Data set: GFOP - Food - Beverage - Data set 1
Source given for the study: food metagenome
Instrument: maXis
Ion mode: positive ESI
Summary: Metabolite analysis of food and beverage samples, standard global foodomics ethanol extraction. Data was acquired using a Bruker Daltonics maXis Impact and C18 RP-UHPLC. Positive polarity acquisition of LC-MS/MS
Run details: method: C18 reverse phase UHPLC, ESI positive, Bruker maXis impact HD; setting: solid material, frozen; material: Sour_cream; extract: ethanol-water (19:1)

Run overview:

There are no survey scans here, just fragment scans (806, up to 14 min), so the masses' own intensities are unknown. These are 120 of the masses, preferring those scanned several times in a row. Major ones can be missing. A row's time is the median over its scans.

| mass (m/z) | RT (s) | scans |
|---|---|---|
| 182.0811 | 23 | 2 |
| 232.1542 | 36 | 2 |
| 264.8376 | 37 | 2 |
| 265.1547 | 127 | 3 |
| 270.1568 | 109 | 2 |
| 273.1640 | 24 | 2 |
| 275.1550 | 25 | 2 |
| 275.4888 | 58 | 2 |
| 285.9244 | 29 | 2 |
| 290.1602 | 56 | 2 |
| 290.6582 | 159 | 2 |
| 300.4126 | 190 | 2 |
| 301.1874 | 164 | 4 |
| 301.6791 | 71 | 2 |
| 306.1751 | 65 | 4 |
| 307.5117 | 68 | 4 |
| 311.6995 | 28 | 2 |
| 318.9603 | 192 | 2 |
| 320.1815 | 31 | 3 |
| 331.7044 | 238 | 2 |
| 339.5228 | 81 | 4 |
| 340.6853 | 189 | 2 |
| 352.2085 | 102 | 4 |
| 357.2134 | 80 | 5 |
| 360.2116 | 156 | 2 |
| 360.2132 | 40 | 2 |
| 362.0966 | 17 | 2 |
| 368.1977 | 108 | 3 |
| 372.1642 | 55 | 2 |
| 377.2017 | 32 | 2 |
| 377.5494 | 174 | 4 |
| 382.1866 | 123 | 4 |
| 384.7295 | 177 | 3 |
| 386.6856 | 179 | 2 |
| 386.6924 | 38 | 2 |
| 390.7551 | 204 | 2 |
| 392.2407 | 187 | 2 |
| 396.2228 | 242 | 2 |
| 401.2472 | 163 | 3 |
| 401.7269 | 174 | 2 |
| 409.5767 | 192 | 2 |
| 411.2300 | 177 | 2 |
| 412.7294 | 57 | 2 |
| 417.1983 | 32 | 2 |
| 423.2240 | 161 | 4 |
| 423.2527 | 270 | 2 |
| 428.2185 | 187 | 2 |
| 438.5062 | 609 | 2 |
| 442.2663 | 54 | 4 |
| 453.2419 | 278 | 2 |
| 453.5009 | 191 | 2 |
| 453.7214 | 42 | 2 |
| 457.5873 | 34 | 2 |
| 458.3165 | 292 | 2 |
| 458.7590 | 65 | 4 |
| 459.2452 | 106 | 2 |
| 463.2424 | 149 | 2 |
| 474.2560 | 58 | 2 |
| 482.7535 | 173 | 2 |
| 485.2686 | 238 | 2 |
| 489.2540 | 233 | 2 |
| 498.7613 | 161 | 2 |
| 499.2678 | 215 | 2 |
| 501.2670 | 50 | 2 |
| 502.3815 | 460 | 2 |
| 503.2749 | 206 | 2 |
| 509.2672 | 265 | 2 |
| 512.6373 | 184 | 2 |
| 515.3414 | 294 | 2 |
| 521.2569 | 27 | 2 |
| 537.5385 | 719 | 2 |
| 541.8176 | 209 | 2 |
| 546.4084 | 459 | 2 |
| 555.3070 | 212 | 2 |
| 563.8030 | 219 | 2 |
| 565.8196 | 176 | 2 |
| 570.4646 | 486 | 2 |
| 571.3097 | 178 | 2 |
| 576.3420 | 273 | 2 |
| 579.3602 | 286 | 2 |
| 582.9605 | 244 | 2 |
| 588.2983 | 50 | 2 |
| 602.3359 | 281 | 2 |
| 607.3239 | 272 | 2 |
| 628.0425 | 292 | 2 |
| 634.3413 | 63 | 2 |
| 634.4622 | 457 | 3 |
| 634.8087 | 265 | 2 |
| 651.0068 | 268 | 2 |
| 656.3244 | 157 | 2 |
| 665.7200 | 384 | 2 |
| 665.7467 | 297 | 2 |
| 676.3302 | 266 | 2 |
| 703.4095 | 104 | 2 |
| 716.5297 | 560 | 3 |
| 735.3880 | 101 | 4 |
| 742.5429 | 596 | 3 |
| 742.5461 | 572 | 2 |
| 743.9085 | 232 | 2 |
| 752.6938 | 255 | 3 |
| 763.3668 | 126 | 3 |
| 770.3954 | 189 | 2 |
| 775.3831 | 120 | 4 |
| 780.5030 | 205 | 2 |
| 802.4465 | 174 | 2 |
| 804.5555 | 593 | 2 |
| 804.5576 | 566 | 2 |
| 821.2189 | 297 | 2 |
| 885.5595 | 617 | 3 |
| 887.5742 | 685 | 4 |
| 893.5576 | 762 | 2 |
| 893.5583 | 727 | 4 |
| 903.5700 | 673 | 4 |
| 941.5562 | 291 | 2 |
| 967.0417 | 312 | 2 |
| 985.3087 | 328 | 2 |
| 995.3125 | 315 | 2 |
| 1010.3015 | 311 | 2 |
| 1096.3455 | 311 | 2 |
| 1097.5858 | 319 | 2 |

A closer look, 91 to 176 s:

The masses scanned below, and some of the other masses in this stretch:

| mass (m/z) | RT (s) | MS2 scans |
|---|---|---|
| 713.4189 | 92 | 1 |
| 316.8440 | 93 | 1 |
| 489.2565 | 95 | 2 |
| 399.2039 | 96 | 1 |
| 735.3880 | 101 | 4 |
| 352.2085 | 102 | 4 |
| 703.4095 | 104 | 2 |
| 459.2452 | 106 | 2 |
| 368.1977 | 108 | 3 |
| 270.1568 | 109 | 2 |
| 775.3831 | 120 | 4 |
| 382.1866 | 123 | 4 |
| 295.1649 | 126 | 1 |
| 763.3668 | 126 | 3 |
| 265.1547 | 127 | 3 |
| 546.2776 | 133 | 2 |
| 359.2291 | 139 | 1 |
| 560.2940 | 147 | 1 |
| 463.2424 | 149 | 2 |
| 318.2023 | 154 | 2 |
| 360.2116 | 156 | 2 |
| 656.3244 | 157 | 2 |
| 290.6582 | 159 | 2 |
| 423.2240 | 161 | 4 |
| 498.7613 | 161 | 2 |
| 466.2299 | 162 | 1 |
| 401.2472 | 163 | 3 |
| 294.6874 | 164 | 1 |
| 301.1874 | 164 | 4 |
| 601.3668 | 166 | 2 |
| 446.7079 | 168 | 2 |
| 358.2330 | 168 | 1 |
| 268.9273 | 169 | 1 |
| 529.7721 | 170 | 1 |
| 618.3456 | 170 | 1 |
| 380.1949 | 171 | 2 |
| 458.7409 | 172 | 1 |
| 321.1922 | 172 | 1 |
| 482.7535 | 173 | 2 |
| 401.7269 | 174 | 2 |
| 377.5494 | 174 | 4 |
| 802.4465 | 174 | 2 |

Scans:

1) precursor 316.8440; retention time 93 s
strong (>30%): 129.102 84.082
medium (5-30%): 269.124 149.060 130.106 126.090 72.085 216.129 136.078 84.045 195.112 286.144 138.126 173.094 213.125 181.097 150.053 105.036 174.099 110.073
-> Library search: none. No formula scored well. Small ions: 84.082 C5H10N+, 84.045 C4H6NO+.

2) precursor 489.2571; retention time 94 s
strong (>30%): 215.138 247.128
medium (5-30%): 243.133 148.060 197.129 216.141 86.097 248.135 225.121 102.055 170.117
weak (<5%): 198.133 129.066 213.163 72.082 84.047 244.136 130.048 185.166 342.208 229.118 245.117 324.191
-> Best ion formula, uncertain: C21H37N4O9+. This scan alone may not settle the call.

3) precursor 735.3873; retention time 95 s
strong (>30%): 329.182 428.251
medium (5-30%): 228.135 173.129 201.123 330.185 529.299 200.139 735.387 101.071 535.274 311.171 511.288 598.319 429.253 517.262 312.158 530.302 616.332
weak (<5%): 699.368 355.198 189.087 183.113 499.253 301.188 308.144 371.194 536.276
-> Best ion formula, uncertain: C30H55N8O13+.
Peaks:
  101.071 C4H9N2O+
  173.129 C8H17N2O2+
  183.113 C9H15N2O2+
  189.087 C7H13N2O4+
  200.139 C9H18N3O2+
  201.123 C9H17N2O3+
  228.135 C10H18N3O3+
  312.158 C15H18N7O+
  616.332 C26H46N7O10+
  699.368 C30H51N8O11+
  735.387 C30H55N8O13+ (precursor)

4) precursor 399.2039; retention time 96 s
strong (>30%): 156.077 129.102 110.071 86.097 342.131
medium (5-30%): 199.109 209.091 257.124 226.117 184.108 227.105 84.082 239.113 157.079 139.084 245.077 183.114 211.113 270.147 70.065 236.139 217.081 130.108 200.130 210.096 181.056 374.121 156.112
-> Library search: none. No formula scored well. Small ions: 129.102 C6H13N2O+, 110.071 C5H8N3+, 86.097 C5H12N+, 70.065 C4H8N+.

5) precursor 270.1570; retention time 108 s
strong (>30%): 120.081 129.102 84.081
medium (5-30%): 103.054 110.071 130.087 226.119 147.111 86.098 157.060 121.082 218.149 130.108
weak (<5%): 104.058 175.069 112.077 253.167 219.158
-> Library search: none. No formula scored well. Small ions: 129.102 C6H13N2O+, 120.081 C8H10N+, 84.081 C5H10N+.

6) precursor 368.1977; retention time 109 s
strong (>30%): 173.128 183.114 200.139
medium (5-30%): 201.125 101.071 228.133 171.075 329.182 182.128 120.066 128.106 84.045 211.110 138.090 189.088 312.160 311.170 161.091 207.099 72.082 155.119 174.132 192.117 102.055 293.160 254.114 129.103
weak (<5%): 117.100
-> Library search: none. No formula scored well. Small ions: 155.119 C8H15N2O+, 120.066 C4H10NO3+, 102.055 C4H8NO2+, 101.071 C4H9N2O+.

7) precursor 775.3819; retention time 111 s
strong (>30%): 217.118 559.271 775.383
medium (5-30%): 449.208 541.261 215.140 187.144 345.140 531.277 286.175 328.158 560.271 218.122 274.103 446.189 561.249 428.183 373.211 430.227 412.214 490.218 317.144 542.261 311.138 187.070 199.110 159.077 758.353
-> Best ion formula, uncertain: C32H55N8O14+.
Peaks:
  159.077 C6H11N2O3+
  187.144 C9H19N2O2+
  215.140 C10H19N2O3+
  217.118 C9H17N2O4+
  274.103 C10H16N3O6+
  286.175 C11H22N6O3+•
  311.138 C14H15N8O+
  328.158 C8H22N7O7+
  373.211 C17H25N8O2+
  542.261 C26H40NO11+
  560.271 C26H42NO12+
  561.249 C17H37N8O13+
  775.383 C32H55N8O14+ (precursor)

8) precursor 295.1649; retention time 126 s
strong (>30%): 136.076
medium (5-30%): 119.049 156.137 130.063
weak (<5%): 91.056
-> Ion C15H23N2O4+, likely [M+H]+ of C15H22N2O4; structure open. Likely class: Carboxylic acids and derivatives.
Possible structures for C15H22N2O4 [M+H]+ (probability):
  H-Tyr-Leu-OH, CC(C)CC(NC(=O)C(N)Cc1ccc(O)cc1)C(=O)O, p=0.23
  H-Tyr-Ile-OH, CCC(C)C(NC(=O)C(N)Cc1ccc(O)cc1)C(=O)O, p=0.06
  H-Leu-Tyr-OH, CC(C)CC(N)C(=O)NC(Cc1ccc(O)cc1)C(=O)O, p=0.03
  CC(C)CC(NC(=O)C(N)Cc1cccc(O)c1)C(=O)O (in silico), p=0.03
  not listed, p=0.65
Peaks:
  119.049 C8H7O+
  136.076 C8H10NO+

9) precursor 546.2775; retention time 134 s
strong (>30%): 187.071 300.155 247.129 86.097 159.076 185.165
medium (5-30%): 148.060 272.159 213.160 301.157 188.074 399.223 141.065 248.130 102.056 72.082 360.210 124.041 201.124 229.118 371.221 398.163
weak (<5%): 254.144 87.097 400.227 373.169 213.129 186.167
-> Ion C23H40N5O10+, likely [M+H]+ of C23H39N5O10; structure open.
Peaks:
  72.082 C4H10N+
  86.097 C5H12N+
  102.056 C4H8NO2+
  148.060 C5H10NO4+
  185.165 C10H21N2O+
  187.071 C7H11N2O4+
  201.124 C9H17N2O3+
  213.160 C11H21N2O2+
  229.118 C10H17N2O4+
  247.129 C10H19N2O5+
  300.155 C13H22N3O5+
  360.210 C11H30N5O8+

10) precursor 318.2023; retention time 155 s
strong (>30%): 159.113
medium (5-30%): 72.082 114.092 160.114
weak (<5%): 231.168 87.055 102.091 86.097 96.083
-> Ion C14H28N3O5+, likely [M+H]+ of C14H27N3O5; structure open. Likely class: Carboxylic acids and derivatives.
Possible structures for C14H27N3O5 [M+H]+ (probability):
  Ser-Val-Leu, CC(C)CC(NC(=O)C(NC(=O)C(N)CO)C(C)C)C(=O)O, p=0.15
  Ser-Val-Ile, CCC(C)C(NC(=O)C(NC(=O)C(N)CO)C(C)C)C(=O)O, p=0.12
  not listed, p=0.73
Peaks:
  72.082 C4H10N+
  87.055 C3H7N2O+
  114.092 C6H12NO+
  159.113 C7H15N2O2+

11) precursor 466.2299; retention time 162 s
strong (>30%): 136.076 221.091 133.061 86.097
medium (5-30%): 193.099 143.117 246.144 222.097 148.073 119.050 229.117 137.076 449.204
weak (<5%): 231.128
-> Ion C21H32N5O7+, likely [M+H]+ of C21H31N5O7; structure open.
Peaks:
  86.097 C5H12N+
  119.050 C8H7O+
  133.061 C4H9N2O3+
  136.076 C8H10NO+
  143.117 C7H15N2O+
  222.097 C8H16NO6+
  449.204 C21H29N4O7+

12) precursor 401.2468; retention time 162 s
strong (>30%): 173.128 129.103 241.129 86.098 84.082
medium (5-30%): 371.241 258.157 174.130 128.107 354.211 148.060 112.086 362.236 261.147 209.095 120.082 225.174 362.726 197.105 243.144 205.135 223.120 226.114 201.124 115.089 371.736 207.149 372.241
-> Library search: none. No formula scored well. Small ions: 129.103 C6H13N2O+, 128.107 C7H14NO+, 120.082 C8H10N+, 112.086 C5H10N3+, 84.082 C5H10N+.

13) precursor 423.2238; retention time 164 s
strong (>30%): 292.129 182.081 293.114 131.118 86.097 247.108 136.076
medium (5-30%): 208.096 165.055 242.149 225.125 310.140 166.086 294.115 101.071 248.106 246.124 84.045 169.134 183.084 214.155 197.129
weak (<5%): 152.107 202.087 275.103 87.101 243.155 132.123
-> [M+H]+ of C20H30N4O6; a weak lead is Leu-Gln-Tyr, CC(C)CC(N)C(=O)NC(CCC(N)=O)C(=O)NC(Cc1ccc(O)cc1)C(=O)O or something close to it. Likely class: Polypeptides.
Possible structures for C20H30N4O6 [M+H]+ (probability):
  Leu-Gln-Tyr, CC(C)CC(N)C(=O)NC(CCC(N)=O)C(=O)NC(Cc1ccc(O)cc1)C(=O)O, p=0.41
  Ile-Gln-Tyr, CCC(C)C(N)C(=O)NC(CCC(N)=O)C(=O)NC(Cc1ccc(O)cc1)C(=O)O, p=0.16
  not listed, p=0.43
Peaks:
  84.045 C4H6NO+
  86.097 C5H12N+
  101.071 C4H9N2O+
  131.118 C6H15N2O+
  136.076 C8H10NO+
  165.055 C9H9O3+
  166.086 C9H12NO2+
  169.134 C9H17N2O+
  182.081 C9H12NO3+
  197.129 C10H17N2O2+
  208.096 C9H12N4O2+•
  214.155 C10H20N3O2+
  225.125 C11H17N2O3+
  246.124 C13H16N3O2+
  247.108 C13H15N2O3+
  292.129 C14H18N3O4+
  293.114 C14H17N2O5+
  310.140 C14H20N3O5+

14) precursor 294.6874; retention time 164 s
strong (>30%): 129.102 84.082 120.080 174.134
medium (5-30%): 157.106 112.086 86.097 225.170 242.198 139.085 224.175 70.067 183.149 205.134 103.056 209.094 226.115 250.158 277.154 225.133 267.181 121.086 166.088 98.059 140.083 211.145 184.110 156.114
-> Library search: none. No formula scored well. Small ions: 86.097 C5H12N+.

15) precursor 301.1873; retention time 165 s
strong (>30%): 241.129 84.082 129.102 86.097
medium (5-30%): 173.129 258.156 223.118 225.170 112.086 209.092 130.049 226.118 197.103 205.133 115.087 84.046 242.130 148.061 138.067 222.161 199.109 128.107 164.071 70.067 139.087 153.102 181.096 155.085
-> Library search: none. Ranked ion formulas (unconfirmed): C13H25N4O4+ 0.25. Small ions: 173.129 C8H17N2O2+, 139.087 C7H11N2O+, 130.049 C5H8NO3+, 129.102 C6H13N2O+, 115.087 C5H11N2O+, 86.097 C5H12N+, 84.082 C5H10N+.

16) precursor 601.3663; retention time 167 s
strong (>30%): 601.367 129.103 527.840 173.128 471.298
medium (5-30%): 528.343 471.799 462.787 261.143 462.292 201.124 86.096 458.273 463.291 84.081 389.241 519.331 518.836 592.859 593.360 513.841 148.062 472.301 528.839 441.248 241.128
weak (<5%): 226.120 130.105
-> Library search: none. No formula scored well. Small ions: 148.062 C6H6N5+, 129.103 C6H13N2O+, 86.096 C5H12N+, 84.081 C5H10N+.

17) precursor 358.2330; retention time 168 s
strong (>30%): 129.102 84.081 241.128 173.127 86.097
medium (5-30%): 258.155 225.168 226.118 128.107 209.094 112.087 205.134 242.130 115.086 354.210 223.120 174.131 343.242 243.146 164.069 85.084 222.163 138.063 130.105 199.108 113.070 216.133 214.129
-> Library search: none. No formula scored well. Small ions: 129.102 C6H13N2O+, 128.107 C7H14NO+, 112.087 C5H10N3+, 86.097 C5H12N+, 84.081 C5H10N+.

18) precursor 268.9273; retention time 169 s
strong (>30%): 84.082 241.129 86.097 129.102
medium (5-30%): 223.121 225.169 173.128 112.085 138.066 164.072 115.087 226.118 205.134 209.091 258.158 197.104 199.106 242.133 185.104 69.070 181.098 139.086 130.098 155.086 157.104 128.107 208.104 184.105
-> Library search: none. No formula scored well.

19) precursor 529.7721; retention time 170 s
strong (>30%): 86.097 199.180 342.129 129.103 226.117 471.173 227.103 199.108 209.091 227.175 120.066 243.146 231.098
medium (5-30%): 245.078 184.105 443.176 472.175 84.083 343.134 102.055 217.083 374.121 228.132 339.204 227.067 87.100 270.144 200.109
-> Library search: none. No formula scored well. Small ions: 129.103 C6H13N2O+, 120.066 C4H10NO3+, 102.055 C4H8NO2+, 86.097 C5H12N+.

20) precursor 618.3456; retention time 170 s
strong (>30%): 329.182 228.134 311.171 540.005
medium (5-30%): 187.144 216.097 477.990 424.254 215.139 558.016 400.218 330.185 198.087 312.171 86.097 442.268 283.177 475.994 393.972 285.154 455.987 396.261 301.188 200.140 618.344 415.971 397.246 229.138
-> Ion C26H48N7O10+, likely [M+H]+ of C26H47N7O10; structure open. Likely class: Polypeptides.
Peaks:
  86.097 C5H12N+
  187.144 C9H19N2O2+
  198.087 C6H10N6O2+•
  200.140 C9H18N3O2+
  215.139 C10H19N2O3+
  216.097 C6H12N6O3+•
  285.154 C11H25O8+
  301.188 C13H25N4O4+
  312.171 C18H22N3O2+
  397.246 C19H33N4O5+
  618.344 C26H48N7O10+ (precursor)

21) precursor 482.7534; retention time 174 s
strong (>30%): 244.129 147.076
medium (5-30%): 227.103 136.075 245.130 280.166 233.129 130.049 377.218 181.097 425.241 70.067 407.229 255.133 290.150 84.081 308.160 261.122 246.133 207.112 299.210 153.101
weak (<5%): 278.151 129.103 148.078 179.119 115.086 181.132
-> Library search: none. No formula scored well. Small ions: 147.076 C5H11N2O3+, 130.049 C5H8NO3+, 84.081 C5H10N+.

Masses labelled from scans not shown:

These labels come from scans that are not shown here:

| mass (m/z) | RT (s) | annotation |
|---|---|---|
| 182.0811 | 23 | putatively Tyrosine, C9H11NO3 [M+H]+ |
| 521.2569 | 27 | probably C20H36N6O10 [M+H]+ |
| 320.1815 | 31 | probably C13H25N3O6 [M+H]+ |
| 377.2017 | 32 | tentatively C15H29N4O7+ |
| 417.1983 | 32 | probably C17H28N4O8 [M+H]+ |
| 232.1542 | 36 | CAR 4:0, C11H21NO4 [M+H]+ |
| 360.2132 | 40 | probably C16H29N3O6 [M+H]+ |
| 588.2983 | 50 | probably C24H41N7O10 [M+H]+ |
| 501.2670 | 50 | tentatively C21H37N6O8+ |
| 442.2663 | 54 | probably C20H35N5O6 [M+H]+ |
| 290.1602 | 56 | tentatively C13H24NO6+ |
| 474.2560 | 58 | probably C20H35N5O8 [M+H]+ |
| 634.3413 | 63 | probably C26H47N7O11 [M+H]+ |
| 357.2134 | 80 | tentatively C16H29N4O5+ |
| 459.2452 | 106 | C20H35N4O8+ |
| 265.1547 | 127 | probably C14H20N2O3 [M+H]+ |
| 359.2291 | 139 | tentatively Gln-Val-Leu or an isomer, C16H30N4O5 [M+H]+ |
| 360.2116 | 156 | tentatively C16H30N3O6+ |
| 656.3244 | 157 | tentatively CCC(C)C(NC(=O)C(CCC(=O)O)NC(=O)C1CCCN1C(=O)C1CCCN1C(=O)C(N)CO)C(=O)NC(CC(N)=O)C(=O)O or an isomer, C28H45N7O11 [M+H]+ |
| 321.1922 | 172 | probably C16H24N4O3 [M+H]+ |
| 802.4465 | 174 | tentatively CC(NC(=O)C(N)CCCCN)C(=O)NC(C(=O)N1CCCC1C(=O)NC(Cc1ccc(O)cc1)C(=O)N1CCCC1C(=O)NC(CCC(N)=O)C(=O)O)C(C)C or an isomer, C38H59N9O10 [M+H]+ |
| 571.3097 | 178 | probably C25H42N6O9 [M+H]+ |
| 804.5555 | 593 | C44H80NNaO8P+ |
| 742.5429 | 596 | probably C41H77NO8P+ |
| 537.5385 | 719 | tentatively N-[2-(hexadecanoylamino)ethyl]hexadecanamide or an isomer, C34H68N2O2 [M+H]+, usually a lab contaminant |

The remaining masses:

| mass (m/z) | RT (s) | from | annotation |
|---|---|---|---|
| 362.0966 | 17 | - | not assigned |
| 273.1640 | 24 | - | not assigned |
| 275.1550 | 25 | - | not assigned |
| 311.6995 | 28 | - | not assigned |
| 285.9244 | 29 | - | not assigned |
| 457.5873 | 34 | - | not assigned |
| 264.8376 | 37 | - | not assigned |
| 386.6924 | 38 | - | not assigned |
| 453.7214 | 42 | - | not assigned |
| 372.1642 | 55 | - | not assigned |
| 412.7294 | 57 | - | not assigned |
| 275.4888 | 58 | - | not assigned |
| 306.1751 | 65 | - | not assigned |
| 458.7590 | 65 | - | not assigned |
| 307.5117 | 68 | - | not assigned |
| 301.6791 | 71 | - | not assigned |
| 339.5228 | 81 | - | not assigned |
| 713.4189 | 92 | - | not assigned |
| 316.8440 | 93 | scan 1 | not assigned |
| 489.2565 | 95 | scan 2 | tentatively C21H37N4O9+ |
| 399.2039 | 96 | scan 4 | not assigned |
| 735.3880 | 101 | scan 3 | tentatively C30H55N8O13+ |
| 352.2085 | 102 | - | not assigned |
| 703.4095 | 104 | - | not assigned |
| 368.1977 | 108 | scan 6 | not assigned |
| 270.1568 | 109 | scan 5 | not assigned |
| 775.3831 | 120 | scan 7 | tentatively C32H55N8O14+ |
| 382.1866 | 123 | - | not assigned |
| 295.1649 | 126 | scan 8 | probably C15H22N2O4 [M+H]+ |
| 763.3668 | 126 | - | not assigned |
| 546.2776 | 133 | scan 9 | probably C23H39N5O10 [M+H]+ |
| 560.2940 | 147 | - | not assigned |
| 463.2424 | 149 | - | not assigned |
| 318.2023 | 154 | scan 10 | probably C14H27N3O5 [M+H]+ |
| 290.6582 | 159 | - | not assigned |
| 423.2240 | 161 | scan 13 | tentatively Leu-Gln-Tyr or an isomer, C20H30N4O6 [M+H]+ |
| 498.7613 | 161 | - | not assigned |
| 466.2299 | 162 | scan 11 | probably C21H31N5O7 [M+H]+ |
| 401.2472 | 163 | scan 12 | not assigned |
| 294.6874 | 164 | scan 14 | not assigned |
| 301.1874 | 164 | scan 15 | not assigned |
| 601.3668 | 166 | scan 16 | not assigned |
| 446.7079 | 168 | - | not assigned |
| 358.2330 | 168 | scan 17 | not assigned |
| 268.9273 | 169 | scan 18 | not assigned |
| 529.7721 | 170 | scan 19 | not assigned |
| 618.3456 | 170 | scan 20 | probably C26H47N7O10 [M+H]+ |
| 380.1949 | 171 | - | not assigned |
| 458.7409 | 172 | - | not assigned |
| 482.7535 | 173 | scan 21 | not assigned |
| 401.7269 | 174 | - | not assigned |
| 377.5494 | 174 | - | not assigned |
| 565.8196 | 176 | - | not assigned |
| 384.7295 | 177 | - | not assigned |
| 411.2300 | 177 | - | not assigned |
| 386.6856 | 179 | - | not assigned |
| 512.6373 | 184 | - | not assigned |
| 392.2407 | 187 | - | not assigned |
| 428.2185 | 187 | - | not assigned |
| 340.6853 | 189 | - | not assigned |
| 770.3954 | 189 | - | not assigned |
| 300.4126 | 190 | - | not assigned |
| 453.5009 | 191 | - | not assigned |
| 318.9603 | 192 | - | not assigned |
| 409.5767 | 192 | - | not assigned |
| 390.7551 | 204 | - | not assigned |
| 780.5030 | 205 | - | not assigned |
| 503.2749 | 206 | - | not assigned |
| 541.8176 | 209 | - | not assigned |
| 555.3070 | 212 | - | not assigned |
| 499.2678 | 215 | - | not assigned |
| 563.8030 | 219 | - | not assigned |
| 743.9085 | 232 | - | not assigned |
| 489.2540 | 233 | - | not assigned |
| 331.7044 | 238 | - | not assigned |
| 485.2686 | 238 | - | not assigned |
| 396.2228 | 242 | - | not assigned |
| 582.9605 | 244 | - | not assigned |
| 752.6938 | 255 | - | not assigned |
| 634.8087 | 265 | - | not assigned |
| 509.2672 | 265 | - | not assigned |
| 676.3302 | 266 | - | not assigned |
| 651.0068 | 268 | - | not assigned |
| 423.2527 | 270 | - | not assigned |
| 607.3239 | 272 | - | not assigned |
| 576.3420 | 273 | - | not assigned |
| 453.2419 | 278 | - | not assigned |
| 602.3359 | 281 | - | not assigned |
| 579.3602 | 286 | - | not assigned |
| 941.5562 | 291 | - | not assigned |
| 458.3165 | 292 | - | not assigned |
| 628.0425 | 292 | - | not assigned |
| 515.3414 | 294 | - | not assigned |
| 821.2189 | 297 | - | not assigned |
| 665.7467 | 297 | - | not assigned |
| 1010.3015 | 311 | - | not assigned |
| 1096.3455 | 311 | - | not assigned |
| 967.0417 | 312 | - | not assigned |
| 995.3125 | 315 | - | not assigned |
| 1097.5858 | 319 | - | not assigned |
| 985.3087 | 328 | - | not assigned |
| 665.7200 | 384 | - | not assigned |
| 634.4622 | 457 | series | probably a PEG-type polymer or detergent, one of a series with steps of C2H4O |
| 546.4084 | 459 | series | probably a PEG-type polymer or detergent, one of a series with steps of C2H4O |
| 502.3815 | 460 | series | probably a PEG-type polymer or detergent, one of a series with steps of C2H4O |
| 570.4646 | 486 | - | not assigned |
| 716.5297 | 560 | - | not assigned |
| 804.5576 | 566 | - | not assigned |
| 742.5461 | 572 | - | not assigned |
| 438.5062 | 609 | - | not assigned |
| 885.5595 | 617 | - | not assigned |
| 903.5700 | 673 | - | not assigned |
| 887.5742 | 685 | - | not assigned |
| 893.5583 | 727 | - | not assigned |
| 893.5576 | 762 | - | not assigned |